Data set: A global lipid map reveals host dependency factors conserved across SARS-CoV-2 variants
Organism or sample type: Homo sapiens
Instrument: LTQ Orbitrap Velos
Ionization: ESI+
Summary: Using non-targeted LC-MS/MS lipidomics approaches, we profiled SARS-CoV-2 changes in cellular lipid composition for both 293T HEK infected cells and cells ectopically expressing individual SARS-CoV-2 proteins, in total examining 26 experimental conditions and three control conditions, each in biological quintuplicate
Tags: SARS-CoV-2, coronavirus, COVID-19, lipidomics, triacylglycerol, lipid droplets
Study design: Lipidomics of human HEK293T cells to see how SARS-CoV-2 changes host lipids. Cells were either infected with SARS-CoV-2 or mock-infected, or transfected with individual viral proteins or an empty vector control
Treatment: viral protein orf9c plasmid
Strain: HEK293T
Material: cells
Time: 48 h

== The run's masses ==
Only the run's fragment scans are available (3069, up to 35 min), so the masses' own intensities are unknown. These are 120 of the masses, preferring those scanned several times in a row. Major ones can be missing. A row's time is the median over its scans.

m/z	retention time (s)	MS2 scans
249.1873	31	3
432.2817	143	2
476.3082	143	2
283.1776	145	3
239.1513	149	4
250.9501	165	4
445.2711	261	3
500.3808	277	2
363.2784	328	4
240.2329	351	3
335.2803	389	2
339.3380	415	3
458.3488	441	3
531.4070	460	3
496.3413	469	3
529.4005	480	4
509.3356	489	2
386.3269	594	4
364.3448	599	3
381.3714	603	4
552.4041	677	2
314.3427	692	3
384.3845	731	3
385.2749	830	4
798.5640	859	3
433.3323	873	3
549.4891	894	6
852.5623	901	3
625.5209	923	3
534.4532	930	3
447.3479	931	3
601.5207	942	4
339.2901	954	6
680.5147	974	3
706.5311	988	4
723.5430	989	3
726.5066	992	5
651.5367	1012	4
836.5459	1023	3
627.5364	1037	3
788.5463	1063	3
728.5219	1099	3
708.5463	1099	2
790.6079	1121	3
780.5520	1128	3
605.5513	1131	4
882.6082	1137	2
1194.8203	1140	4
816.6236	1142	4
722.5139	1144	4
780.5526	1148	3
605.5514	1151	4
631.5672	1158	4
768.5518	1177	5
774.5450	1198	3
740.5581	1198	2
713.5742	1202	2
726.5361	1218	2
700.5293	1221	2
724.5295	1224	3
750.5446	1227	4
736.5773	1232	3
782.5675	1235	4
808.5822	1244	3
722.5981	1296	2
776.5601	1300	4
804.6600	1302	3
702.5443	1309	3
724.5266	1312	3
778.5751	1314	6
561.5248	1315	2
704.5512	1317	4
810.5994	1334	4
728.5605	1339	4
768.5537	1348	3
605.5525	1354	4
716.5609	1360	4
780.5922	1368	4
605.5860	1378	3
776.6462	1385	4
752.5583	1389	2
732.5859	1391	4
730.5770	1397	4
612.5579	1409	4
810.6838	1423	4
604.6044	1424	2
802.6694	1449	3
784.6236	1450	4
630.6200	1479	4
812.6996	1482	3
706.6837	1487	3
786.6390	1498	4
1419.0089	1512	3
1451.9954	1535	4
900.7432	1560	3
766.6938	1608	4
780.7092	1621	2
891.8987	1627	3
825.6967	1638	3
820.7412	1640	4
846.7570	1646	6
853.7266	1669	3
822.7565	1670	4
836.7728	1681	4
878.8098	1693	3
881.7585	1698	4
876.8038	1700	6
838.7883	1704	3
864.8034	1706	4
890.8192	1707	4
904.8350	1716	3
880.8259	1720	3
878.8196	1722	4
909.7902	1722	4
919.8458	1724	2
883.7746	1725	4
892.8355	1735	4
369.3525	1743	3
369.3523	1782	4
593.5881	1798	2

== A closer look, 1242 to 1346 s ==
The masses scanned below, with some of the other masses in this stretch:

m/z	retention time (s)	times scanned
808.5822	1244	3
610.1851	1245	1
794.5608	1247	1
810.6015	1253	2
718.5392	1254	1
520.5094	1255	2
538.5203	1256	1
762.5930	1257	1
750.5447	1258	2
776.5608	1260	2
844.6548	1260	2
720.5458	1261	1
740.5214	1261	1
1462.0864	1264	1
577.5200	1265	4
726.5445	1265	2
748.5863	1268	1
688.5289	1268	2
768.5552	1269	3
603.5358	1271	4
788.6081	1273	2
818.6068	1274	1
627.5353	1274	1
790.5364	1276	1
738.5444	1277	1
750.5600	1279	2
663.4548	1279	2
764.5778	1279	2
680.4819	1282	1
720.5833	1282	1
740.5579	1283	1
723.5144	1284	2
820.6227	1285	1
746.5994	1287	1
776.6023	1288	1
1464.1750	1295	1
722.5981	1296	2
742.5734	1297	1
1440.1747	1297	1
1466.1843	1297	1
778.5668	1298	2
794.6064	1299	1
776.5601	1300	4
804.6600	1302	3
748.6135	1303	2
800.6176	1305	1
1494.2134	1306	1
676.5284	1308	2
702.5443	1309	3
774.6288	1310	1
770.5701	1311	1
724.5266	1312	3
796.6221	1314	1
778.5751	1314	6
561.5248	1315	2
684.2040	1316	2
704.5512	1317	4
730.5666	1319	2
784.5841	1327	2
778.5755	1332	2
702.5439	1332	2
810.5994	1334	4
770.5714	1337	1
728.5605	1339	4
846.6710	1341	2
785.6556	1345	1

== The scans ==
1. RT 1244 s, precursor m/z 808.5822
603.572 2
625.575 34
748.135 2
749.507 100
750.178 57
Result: The ion is C44H84NNaO8P+. A better scan would help confirm this.

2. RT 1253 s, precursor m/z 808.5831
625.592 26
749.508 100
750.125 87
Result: Tentative composition C44H84NNaO8P+. A better scan would help confirm this.

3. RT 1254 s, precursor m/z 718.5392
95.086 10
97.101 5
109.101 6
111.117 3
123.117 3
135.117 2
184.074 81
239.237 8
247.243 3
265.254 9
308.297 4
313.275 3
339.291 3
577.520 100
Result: The ion is C39H77NO8P+. Confidence 1.00.
Peak formulas, by exact mass:
577.520 C37H69O4+
265.254 C18H33O+
239.237 C16H31O+
184.074 C5H15NO4P+
109.101 C8H13+
97.101 C7H13+
95.086 C7H11+

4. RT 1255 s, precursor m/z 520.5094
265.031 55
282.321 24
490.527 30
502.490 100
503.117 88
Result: The ion is C34H66NO2+. A better scan would help confirm this. Much of the strong signal is not assigned to this ion.

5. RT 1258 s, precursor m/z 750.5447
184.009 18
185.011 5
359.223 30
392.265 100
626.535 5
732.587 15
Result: Tentative composition C43H77NO7P+. A better scan would help confirm this.

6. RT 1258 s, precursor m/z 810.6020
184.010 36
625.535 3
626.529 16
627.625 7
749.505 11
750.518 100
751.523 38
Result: Tentative composition C46H85NO8P+.

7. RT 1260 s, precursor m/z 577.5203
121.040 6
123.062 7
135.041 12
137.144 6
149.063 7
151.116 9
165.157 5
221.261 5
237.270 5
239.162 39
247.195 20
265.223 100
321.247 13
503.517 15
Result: Tentative composition C37H69O4+. A better scan would help confirm this. Much of the strong signal is not assigned to this ion.

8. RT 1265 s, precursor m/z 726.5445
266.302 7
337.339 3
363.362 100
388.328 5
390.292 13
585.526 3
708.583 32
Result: Tentative composition C41H77NO7P+. Confidence 0.65. Class: Glycerophospholipids.
Peak formulas, by exact mass:
363.362 C25H47O+

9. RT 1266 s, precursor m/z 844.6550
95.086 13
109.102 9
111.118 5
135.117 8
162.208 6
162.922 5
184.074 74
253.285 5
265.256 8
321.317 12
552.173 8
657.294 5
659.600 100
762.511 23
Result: Low-mass fragments fit 135.117 C10H15+, 95.086 C7H11+.

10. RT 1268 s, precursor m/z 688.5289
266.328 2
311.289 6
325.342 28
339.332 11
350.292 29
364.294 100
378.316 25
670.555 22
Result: The ion is C38H75NO7P+. A better scan would help confirm this.

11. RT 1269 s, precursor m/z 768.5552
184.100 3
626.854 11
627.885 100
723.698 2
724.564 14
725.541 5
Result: Tentative composition C43H79NO8P+. Much of the strong signal is not assigned to this ion.

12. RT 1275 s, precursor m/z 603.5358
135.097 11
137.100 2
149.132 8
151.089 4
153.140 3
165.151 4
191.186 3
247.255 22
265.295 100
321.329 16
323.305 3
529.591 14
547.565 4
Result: Tentative composition C39H71O4+. Much of the strong signal is not assigned to this ion.

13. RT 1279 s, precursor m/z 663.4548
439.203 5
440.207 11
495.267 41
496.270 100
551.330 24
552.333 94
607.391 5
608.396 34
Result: Likely Tris(2,4-di-tert-butylphenyl)phosphate, CC(C)(C)c1ccc(OP(=O)(Oc2ccc(C(C)(C)C)cc2C(C)(C)C)Oc2ccc(C(C)(C)C)cc2C(C)(C)C)c(C(C)(C)C)c1 (C42H63O4P, [M+H]+).

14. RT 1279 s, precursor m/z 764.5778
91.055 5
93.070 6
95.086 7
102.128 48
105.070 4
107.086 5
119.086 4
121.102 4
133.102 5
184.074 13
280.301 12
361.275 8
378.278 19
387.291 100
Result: Low-mass fragments fit 102.128 C6H16N+, 95.086 C7H11+, 93.070 C7H9+.

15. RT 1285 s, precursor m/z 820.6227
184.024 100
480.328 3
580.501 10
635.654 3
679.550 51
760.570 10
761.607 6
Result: Tentative composition C48H87NO7P+. A better scan would help confirm this.

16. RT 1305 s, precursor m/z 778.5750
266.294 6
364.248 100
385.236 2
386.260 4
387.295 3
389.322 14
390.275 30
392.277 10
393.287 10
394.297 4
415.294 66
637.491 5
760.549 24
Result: The ion is C45H81NO7P+. A better scan would help confirm this.

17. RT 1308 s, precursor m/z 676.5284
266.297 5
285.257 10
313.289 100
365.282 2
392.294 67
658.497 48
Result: Ion C37H75NO7P+, likely [M+H]+ of C37H74NO7P; structure open. A better scan would help confirm this. Confidence 0.93.
Peak formulas, by exact mass:
392.294 C20H43NO4P+
313.289 C23H37+

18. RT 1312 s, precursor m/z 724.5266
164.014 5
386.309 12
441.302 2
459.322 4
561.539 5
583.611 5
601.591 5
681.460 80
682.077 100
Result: The ion is C39H76NNaO7P+. A better scan would help confirm this. Much of the strong signal is not assigned to this ion.

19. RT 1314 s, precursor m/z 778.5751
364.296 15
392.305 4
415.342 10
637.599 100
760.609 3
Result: Tentative composition C45H81NO7P+. A better scan would help confirm this.

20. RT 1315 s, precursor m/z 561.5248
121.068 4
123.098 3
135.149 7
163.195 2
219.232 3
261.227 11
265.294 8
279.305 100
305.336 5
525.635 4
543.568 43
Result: Ion C37H69O3+, likely [M+H]+ of C37H68O3; structure open. A better scan would help confirm this. Confidence 0.76.
Peak formulas, by exact mass:
279.305 C20H39+

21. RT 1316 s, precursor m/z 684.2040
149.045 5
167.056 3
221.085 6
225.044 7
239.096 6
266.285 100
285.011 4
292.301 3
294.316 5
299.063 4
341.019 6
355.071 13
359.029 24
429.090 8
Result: Likely siloxane background ion. Confidence 0.95.

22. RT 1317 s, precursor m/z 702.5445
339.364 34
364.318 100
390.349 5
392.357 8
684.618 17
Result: Tentative composition C39H77NO7P+. A better scan would help confirm this.

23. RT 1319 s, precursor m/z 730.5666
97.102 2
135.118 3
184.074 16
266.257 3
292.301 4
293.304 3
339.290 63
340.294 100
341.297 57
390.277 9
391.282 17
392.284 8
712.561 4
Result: Tentative composition C41H79NO7P+. What was isolated is the M+2 isotope of that ion. Confidence 0.64.

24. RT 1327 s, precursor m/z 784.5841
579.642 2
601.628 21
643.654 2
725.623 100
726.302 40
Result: Tentative composition C42H84NNaO8P+. A better scan would help confirm this. Much of the strong signal is not assigned to this ion.

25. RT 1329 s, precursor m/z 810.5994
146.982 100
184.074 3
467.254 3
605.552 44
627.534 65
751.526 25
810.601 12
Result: The ion is C44H86NNaO8P+. A better scan would help confirm this. Confidence 0.92.
Peak formulas, by exact mass:
810.601 C44H86NNaO8P+ (precursor)
751.526 C41H77NaO8P+
627.534 C39H72NaO4+
605.552 C39H73O4+
146.982 C2H5NaO4P+

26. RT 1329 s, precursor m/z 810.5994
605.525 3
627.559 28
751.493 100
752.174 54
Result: The ion is C44H86NNaO8P+. A better scan would help confirm this. Much of the strong signal is not assigned to this ion.

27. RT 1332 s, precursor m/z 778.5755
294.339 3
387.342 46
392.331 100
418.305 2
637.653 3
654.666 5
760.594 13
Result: A weak lead: PE 40:4, C45H82NO8P, [M+H-H2O]+. A better scan would help confirm this. Confidence 0.70.
Peak formulas, by exact mass:
392.331 C21H47NO3P+

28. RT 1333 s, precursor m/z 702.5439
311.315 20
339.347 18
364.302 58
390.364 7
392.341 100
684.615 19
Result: The ion is C39H77NO7P+. A better scan would help confirm this.

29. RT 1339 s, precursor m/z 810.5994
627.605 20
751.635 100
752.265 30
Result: Tentative composition C44H86NNaO8P+. A better scan would help confirm this.

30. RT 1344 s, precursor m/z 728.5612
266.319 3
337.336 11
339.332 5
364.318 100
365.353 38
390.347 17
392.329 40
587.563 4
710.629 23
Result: Tentative composition C41H79NO7P+. A better scan would help confirm this.

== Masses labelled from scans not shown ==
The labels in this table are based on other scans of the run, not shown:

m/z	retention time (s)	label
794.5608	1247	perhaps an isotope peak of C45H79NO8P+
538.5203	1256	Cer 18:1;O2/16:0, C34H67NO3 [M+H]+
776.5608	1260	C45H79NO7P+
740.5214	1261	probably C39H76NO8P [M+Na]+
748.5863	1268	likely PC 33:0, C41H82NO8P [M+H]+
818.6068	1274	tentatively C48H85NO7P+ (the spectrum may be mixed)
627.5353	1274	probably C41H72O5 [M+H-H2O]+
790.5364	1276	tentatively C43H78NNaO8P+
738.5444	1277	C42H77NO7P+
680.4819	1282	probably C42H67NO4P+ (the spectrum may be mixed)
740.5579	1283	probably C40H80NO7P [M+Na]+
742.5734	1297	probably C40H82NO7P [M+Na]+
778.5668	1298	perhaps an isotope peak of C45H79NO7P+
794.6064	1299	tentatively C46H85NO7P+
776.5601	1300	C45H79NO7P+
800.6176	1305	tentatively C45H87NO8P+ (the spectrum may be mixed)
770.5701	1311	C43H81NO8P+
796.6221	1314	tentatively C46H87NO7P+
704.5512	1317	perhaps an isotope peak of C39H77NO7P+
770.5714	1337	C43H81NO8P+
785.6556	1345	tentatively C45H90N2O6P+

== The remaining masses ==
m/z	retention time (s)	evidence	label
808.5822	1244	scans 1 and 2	probably C44H84NNaO8P+
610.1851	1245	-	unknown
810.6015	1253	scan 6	tentatively C46H85NO8P+
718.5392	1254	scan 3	C39H77NO8P+
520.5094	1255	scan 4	probably C34H66NO2+ (the spectrum may be mixed)
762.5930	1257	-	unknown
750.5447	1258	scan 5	tentatively C43H77NO7P+
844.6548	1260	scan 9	unknown
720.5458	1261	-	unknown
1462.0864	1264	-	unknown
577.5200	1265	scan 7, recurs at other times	tentatively C37H69O4+ (the spectrum may be mixed) (perhaps background, or a peak's tail)
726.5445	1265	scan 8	tentatively C41H77NO7P+
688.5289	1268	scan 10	probably C38H75NO7P+
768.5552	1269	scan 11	tentatively C43H79NO8P+ (the spectrum may be mixed)
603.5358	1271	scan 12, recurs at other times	tentatively C39H71O4+ (the spectrum may be mixed) (perhaps background, or a peak's tail)
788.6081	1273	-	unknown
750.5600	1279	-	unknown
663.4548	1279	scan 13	likely Tris(2,4-di-tert-butylphenyl)phosphate, C42H63O4P [M+H]+, usually a lab contaminant
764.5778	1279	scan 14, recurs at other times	unknown (perhaps background, or a peak's tail)
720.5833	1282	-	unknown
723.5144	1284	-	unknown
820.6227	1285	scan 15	tentatively C48H87NO7P+
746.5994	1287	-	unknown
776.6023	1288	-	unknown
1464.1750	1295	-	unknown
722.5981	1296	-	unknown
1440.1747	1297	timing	probably [2M+H]+ of the molecule that gives 742.5734 (C40H82NO7P)
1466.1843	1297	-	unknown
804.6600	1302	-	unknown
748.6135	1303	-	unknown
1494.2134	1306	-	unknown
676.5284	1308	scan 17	probably C37H74NO7P [M+H]+
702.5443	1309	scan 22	tentatively C39H77NO7P+
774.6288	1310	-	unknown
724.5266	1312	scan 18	probably C39H76NNaO7P+ (the spectrum may be mixed)
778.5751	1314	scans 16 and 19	probably C45H81NO7P+
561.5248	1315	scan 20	probably C37H68O3 [M+H]+
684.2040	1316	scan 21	probably a siloxane background ion
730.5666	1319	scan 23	perhaps an isotope peak of C41H79NO7P+
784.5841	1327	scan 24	tentatively C42H84NNaO8P+ (the spectrum may be mixed)
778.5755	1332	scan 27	tentatively PE 40:4, C45H82NO8P [M+H-H2O]+
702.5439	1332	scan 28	probably C39H77NO7P+
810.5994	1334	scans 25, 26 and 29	probably C44H86NNaO8P+
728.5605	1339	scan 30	tentatively C41H79NO7P+
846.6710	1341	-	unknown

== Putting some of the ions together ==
- At 1297 s, 2 masses probably come from one molecule, C40H82NO7P: 742.5734 [M+Na]+ and 1440.1747 [2M+H]+.